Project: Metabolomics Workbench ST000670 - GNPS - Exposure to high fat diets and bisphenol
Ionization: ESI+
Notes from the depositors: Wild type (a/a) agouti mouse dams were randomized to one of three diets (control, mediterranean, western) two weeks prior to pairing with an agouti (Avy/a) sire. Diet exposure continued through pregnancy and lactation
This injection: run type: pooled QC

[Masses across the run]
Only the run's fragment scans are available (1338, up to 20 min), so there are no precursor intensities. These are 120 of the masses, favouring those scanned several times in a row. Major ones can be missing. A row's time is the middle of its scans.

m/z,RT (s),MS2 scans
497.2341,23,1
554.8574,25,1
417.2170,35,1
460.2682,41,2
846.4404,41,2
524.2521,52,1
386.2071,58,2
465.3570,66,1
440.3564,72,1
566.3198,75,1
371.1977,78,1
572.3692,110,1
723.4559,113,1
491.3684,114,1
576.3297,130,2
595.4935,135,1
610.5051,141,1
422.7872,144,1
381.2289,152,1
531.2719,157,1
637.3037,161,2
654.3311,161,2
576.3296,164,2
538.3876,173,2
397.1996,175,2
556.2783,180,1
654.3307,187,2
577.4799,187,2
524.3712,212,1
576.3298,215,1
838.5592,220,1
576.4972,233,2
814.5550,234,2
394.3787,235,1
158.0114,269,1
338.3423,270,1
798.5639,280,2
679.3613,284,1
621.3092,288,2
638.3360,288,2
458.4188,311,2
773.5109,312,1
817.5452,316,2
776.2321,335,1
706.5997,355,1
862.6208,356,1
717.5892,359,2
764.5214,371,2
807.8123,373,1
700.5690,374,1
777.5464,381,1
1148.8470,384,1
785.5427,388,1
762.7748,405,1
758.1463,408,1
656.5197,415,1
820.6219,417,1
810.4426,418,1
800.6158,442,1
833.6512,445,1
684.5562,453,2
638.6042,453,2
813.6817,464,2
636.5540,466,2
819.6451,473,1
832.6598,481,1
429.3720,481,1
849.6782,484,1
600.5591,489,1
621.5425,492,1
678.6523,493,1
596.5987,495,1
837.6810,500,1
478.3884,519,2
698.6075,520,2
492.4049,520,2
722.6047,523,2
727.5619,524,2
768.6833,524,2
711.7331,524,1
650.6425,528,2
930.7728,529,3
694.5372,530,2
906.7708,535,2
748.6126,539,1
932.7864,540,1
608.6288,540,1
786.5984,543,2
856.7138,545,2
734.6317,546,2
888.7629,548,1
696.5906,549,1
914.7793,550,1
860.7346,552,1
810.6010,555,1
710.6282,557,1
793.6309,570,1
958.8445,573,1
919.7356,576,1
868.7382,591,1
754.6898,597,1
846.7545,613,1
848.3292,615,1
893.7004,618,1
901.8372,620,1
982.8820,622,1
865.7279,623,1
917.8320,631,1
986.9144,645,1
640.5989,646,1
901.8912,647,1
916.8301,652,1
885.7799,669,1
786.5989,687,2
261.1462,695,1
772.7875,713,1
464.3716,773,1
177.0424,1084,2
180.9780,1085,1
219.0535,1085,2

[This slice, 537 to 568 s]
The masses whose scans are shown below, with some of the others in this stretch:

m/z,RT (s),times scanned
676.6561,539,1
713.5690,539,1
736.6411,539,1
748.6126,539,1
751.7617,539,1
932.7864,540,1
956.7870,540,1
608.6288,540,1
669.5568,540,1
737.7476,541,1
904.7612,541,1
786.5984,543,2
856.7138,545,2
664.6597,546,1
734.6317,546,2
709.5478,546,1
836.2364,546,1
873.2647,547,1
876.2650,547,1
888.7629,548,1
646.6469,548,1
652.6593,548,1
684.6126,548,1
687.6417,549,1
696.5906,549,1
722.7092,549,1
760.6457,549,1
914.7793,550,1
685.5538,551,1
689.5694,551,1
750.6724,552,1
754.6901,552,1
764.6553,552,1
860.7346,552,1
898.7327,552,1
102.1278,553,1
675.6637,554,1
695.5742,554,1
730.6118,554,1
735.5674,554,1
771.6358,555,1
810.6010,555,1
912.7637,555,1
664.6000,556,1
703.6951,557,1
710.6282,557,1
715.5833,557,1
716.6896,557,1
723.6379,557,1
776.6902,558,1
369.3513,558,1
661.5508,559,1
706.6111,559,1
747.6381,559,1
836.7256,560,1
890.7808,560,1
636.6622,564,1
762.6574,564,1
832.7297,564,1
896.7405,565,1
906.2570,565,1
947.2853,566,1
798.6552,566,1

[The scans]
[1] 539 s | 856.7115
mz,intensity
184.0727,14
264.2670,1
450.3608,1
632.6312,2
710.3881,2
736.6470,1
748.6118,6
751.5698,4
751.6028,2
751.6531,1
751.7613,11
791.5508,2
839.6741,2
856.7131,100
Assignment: Lipid: PC O-42:2 (C50H98NO7P, [M+H]+).
Fragment ions: 184.0727 C5H15NO4P+; 450.3608 C27H48NO4+; 632.6312 C42H82NO2+; 856.7131 C50H99NO7P+ precursor

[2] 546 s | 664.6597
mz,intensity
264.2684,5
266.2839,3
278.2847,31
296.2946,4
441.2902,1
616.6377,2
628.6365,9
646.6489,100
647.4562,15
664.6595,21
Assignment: The ion is C43H86NO3+. (p = 1.00).
Fragment ions: 264.2684 C18H34N+; 278.2847 C19H36N+; 296.2946 C19H38NO+; 628.6365 C43H82NO+ (2 H2O lost); 646.6489 C43H84NO2+ (H2O lost); 664.6595 C43H86NO3+ precursor

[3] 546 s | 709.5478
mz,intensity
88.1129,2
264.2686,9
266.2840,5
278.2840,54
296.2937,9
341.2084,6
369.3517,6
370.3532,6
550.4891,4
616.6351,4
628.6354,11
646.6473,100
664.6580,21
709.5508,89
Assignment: Ion formula probably C47H74NaO3+. Another ion of the same compound would help confirm this. Some main peaks are unassigned, so the spectrum may be mixed.

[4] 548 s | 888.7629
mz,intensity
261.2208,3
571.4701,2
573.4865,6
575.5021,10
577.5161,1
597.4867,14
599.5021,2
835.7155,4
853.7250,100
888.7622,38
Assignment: Ion C55H102NO7+, likely [M+NH4]+ of C55H98O7; structure open. (p = 0.99). Class: Glycerolipids.
Fragment ions: 573.4865 C37H65O4+; 575.5021 C37H67O4+; 853.7250 C55H97O6+ (H2O + NH3 lost); 888.7622 C55H102NO7+ precursor

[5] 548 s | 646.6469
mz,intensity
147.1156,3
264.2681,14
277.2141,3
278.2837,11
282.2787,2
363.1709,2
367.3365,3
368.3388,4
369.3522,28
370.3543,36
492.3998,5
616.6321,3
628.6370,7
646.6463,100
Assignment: Ion formula probably C43H84NO2+.

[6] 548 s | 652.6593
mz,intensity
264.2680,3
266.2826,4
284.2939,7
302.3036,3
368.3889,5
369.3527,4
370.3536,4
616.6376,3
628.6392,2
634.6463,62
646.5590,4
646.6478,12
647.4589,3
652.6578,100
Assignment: Ion C42H86NO3+, likely [M+H]+ of C42H85NO3; structure open. (p = 0.99).
Fragment ions: 264.2680 C18H34N+; 284.2939 C18H38NO+; 368.3889 C24H50NO+; 616.6376 C42H82NO+ (2 H2O lost); 634.6463 C42H84NO2+ (H2O lost); 652.6578 C42H86NO3+ precursor

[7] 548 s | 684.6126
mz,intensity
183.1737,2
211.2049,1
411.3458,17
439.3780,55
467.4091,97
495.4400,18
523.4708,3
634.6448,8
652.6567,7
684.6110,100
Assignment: Lipid: TG 38:0 (C41H78O6, [M+NH4]+). Only the total of carbons and double bonds is known.
Fragment ions: 411.3458 C25H47O4+; 439.3780 C27H51O4+; 467.4091 C29H55O4+; 495.4400 C31H59O4+ (C10H23NO2 lost); 684.6110 C41H82NO6+ precursor

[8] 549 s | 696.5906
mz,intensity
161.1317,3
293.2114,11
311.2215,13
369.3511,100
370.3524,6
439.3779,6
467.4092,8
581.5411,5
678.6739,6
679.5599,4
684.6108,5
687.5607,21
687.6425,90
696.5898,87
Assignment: Ion C45H78NO4+, likely [M+NH4]+ of C45H74O4; structure open. This scan alone may not settle the call. (p = 0.85).
Fragment ions: 293.2114 C18H29O3+; 311.2215 C18H31O4+; 369.3511 C27H45+; 439.3779 C27H51O4+; 467.4092 C29H55O4+; 696.5898 C45H78NO4+ precursor

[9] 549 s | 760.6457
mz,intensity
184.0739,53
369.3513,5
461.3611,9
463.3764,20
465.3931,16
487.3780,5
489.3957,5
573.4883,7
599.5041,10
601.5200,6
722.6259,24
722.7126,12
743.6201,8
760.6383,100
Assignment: Level 4: C47H86NO6+.
Fragment ions: 369.3513 C27H45+; 461.3611 C29H49O4+; 463.3764 C29H51O4+; 465.3931 C29H53O4+; 487.3780 C31H51O4+; 489.3957 C31H53O4+; 573.4883 C37H65O4+ (C10H21NO2 lost); 599.5041 C39H67O4+ (C8H19NO2 lost); 601.5200 C39H69O4+ (C8H17NO2 lost); 722.6259 C44H84NO6+ (C3H2 lost); 743.6201 C47H83O6+ (NH3 lost); 760.6383 C47H86NO6+ precursor

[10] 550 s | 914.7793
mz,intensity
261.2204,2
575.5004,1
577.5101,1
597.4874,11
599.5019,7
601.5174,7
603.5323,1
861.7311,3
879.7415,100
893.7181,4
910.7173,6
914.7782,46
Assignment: Ion formula probably C57H104NO7+.
Fragment ions: 597.4874 C39H65O4+; 599.5019 C39H67O4+; 601.5174 C39H69O4+; 879.7415 C57H99O6+ (H2O + NH3 lost); 914.7782 C57H104NO7+ precursor

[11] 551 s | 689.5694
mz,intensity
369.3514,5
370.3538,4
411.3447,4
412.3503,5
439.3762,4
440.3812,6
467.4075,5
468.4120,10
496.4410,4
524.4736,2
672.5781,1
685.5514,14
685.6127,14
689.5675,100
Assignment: Appears at about the same time as scan 7, and together they fit one molecule, C41H78O6, as [M+NH4]+ there and [M+Na]+ here. That would make the ion C41H78NaO6+.

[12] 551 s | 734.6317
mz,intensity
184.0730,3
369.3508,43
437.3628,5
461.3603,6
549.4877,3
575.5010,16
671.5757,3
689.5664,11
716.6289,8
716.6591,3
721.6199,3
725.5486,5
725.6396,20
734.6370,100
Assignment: triacylglycerol; TG 42:3; C45H80O6; [M+NH4]+.
Fragment ions: 369.3508 C27H45+; 437.3628 C27H49O4+; 461.3603 C29H49O4+; 549.4877 C35H65O4+ (C10H19NO2 lost); 575.5010 C37H67O4+ (C8H17NO2 lost); 734.6370 C45H84NO6+ precursor

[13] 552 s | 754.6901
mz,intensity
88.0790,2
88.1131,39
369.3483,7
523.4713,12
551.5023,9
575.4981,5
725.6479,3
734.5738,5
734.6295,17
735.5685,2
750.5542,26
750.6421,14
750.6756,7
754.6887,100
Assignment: Ion formula probably C46H92NO6+.

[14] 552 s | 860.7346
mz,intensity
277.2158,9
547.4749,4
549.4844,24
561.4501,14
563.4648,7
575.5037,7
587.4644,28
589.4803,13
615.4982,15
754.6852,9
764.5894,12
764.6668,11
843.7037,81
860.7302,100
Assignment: Ion formula probably C53H98NO7+.
Fragment ions: 277.2158 C18H29O2+; 547.4749 C35H63O4+; 561.4501 C35H61O5+; 563.4648 C35H63O5+; 575.5037 C37H67O4+; 587.4644 C37H63O5+; 589.4803 C37H65O5+; 615.4982 C39H67O5+; 754.6852 C50H90O4+•; 764.6668 C51H88O4+•; 843.7037 C53H95O7+ (NH3 lost); 860.7302 C53H98NO7+ precursor

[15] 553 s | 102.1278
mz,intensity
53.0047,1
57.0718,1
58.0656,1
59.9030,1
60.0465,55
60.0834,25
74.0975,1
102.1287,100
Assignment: Ion formula probably C6H16N+.

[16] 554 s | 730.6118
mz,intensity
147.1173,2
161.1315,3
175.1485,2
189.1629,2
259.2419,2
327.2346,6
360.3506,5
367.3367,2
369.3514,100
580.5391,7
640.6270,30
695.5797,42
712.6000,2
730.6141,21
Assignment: Probably CE 22:6;O, C49H76O3, as [M+NH4]+. (p = 0.83).
Fragment ions: 369.3514 C27H45+; 695.5797 C49H75O2+ (H2O + NH3 lost); 730.6141 C49H80NO3+ precursor

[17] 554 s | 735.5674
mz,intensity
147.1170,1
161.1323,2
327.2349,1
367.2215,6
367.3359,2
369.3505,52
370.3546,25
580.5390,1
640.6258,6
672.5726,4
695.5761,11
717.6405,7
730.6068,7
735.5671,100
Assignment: Comes out with scan 16, and the two masses fit one molecule, C49H76O3, as [M+NH4]+ there and [M+Na]+ here. Probably CE 22:6;O, C49H76O3, as [M+Na]+. Another ion of the same compound would help confirm this. (p = 0.79)

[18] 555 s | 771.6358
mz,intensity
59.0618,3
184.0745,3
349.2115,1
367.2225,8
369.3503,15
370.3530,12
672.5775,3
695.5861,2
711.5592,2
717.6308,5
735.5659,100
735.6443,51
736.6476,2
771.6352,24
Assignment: Ion formula probably C44H88N2O6P+. This scan alone may not settle the call.

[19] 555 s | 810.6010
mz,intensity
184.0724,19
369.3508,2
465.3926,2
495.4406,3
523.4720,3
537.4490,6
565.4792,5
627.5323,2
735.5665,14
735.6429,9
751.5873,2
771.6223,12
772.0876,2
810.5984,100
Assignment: PC 38:4, C46H84NO8P, [M+H]+; phosphatidylcholine by its class-specific fragments.
Fragment ions: 184.0724 C5H15NO4P+; 369.3508 C27H45+; 465.3926 C29H53O4+; 495.4406 C31H59O4+; 523.4720 C33H63O4+; 537.4490 C33H61O5+; 627.5323 C41H71O4+ (C5H14NO4P lost); 735.5665 C44H80O6P+ (C2H5NO2 lost); 751.5873 C44H82NO6P+•; 810.5984 C46H85NO8P+ precursor

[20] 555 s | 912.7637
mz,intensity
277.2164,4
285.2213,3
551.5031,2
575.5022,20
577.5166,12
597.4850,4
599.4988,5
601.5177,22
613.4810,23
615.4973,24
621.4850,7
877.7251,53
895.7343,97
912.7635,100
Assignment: Ion formula probably C57H102NO7+.
Fragment ions: 277.2164 C18H29O2+; 575.5022 C37H67O4+; 577.5166 C37H69O4+; 597.4850 C39H65O4+; 601.5177 C39H69O4+; 613.4810 C39H65O5+; 615.4973 C39H67O5+; 877.7251 C57H97O6+ (H2O + NH3 lost); 895.7343 C57H99O7+ (NH3 lost); 912.7635 C57H102NO7+ precursor

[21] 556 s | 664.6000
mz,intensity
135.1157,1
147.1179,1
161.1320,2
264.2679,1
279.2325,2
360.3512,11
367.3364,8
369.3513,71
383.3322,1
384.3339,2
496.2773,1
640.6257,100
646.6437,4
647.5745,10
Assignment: Lipid: CE 18:3 (C45H74O2, [M+NH4]+). The chain is known only by its carbons and double bonds.
Fragment ions: 367.3364 C27H43+; 369.3513 C27H45+; 647.5745 C45H75O2+ (NH3 lost)

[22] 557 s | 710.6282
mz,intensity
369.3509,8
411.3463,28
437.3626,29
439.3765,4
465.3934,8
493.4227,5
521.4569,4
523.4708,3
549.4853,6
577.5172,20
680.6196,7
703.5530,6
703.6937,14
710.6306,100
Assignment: The ion is C43H84NO6+. (p = 1.00). Class: Glycerolipids.
Fragment ions: 369.3509 C27H45+; 411.3463 C25H47O4+; 437.3626 C27H49O4+; 439.3765 C27H51O4+; 465.3934 C29H53O4+; 493.4227 C31H57O4+; 521.4569 C33H61O4+ (C10H23NO2 lost); 523.4708 C33H63O4+ (C10H21NO2 lost); 549.4853 C35H65O4+ (C8H19NO2 lost); 577.5172 C37H69O4+ (C6H15NO2 lost); 680.6196 C42H82NO5+ (CH2O lost); 710.6306 C43H84NO6+ precursor

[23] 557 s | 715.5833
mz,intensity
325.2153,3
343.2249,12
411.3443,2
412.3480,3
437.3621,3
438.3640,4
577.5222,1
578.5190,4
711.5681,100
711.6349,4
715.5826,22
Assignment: The ion is C43H80NaO6+. Another ion of the same compound would help confirm this. Some main peaks are unassigned, so the spectrum may be mixed.

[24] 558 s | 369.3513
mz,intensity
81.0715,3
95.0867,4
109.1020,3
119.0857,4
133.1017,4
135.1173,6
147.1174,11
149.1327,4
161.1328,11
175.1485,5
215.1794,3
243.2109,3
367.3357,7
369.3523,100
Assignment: The ion is C27H45+. May be an in-source fragment. (p = 1.00).
Fragment ions: 109.1020 C8H13+; 119.0857 C9H11+; 133.1017 C10H13+; 135.1173 C10H15+; 147.1174 C11H15+; 149.1327 C11H17+; 161.1328 C12H17+; 175.1485 C13H19+ (C14H26 lost); 215.1794 C16H23+ (C11H22 lost); 243.2109 C18H27+ (C9H18 lost); 369.3523 C27H45+ precursor

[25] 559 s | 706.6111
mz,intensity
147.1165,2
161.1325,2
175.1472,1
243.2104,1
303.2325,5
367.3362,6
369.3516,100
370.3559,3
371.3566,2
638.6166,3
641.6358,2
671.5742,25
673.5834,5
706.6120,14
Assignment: [M+NH4]+ of CE 20:4;O, C47H76O3. (p = 0.98).
Fragment ions: 303.2325 C20H31O2+; 367.3362 C27H43+; 369.3516 C27H45+; 671.5742 C47H75O2+ (H2O + NH3 lost); 706.6120 C47H80NO3+ precursor

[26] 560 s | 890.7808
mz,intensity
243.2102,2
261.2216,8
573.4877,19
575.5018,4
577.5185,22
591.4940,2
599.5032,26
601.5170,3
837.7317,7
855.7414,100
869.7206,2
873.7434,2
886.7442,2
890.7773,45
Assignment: Ion C55H104NO7+, likely [M+NH4]+ of C55H100O7; structure open. (p = 0.99).
Fragment ions: 261.2216 C18H29O+; 573.4877 C37H65O4+; 575.5018 C37H67O4+; 577.5185 C37H69O4+; 837.7317 C55H97O5+ (2 H2O + NH3 lost); 855.7414 C55H99O6+ (H2O + NH3 lost); 890.7773 C55H104NO7+ precursor

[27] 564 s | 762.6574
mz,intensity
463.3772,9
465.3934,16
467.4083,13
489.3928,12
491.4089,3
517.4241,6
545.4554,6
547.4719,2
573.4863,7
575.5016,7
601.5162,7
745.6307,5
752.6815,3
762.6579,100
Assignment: triacylglycerol; TG 44:3; C47H84O6; [M+NH4]+. Sum composition; the individual chains are not resolved.
Fragment ions: 463.3772 C29H51O4+; 465.3934 C29H53O4+; 467.4083 C29H55O4+; 489.3928 C31H53O4+; 491.4089 C31H55O4+; 517.4241 C33H57O4+; 545.4554 C35H61O4+; 547.4719 C35H63O4+; 573.4863 C37H65O4+ (C10H23NO2 lost); 575.5016 C37H67O4+ (C10H21NO2 lost); 601.5162 C39H69O4+ (C8H19NO2 lost); 745.6307 C47H85O6+ (NH3 lost); 762.6579 C47H88NO6+ precursor

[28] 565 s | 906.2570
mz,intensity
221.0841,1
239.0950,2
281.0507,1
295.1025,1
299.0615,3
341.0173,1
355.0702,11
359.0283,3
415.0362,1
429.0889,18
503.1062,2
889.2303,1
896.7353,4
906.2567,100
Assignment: Likely siloxane background ion. This scan alone may not settle the call. (p = 0.93)

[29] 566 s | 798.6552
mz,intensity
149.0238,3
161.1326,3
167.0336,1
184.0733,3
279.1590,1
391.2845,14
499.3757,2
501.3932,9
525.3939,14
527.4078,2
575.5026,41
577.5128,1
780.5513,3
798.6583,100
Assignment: Ion formula probably C50H88NO6+.
Fragment ions: 149.0238 C8H5O3+; 161.1326 C12H17+; 391.2845 C24H39O4+; 501.3932 C32H53O4+; 525.3939 C34H53O4+; 527.4078 C34H55O4+; 575.5026 C37H67O4+; 798.6583 C50H88NO6+ precursor

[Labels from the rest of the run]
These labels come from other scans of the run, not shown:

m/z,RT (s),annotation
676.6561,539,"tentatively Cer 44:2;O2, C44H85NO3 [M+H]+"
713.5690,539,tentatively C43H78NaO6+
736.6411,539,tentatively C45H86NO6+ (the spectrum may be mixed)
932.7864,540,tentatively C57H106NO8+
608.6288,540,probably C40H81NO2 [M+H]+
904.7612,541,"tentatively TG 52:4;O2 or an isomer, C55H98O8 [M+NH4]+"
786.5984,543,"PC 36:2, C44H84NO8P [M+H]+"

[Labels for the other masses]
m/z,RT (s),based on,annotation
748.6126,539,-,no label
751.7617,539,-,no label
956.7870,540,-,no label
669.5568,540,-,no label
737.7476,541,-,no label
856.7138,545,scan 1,"PC O-42:2, C50H98NO7P [M+H]+"
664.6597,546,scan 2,C43H86NO3+
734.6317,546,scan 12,"TG 42:3, C45H80O6 [M+NH4]+"
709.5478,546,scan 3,tentatively C47H74NaO3+ (the spectrum may be mixed)
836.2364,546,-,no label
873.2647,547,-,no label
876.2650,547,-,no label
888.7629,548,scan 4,probably C55H98O7 [M+NH4]+
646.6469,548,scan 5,tentatively C43H84NO2+
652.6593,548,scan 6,probably C42H85NO3 [M+H]+
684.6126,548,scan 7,"TG 38:0, C41H78O6 [M+NH4]+"
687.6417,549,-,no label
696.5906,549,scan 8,probably C45H74O4 [M+NH4]+
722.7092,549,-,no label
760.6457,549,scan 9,C47H86NO6+
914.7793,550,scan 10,tentatively C57H104NO7+
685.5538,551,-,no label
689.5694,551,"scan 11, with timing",probably [M+Na]+ of the molecule that gives 684.6126 (TG 38:0)
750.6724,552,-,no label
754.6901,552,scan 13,tentatively C46H92NO6+
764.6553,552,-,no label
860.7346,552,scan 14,tentatively C53H98NO7+
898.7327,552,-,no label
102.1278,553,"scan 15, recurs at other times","tentatively C6H16N+ (perhaps background, or a peak's tail)"
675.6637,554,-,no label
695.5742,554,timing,probably [M+H-H2O]+ of the molecule that gives 730.6118 (likely CE 22:6;O)
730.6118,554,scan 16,"likely CE 22:6;O, C49H76O3 [M+NH4]+"
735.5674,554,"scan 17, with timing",probably [M+Na]+ of the molecule that gives 730.6118 (likely CE 22:6;O)
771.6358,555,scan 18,tentatively C44H88N2O6P+
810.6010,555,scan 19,"PC 38:4, C46H84NO8P [M+H]+"
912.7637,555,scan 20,tentatively C57H102NO7+
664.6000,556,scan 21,"CE 18:3, C45H74O2 [M+NH4]+"
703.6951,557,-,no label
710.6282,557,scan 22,C43H84NO6+
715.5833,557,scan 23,probably C43H80NaO6+ (the spectrum may be mixed)
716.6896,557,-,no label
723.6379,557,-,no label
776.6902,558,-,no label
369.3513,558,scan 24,C27H45+
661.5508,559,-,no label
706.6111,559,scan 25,"CE 20:4;O, C47H76O3 [M+NH4]+"
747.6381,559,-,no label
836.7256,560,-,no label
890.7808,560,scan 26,probably C55H100O7 [M+NH4]+
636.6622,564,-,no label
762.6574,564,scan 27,"TG 44:3, C47H84O6 [M+NH4]+"
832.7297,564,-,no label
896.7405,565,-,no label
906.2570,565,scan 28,probably a siloxane background ion
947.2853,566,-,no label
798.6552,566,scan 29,tentatively C50H88NO6+

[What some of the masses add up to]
- At 548 s, 2 masses probably come from one molecule, TG 38:0 (C41H78O6): 684.6126 [M+NH4]+ and 689.5694 [M+Na]+.
- At 554 s, 3 masses probably come from one molecule, likely CE 22:6;O (C49H76O3): 730.6118 [M+NH4]+, 735.5674 [M+Na]+ and 695.5742 [M+H-H2O]+.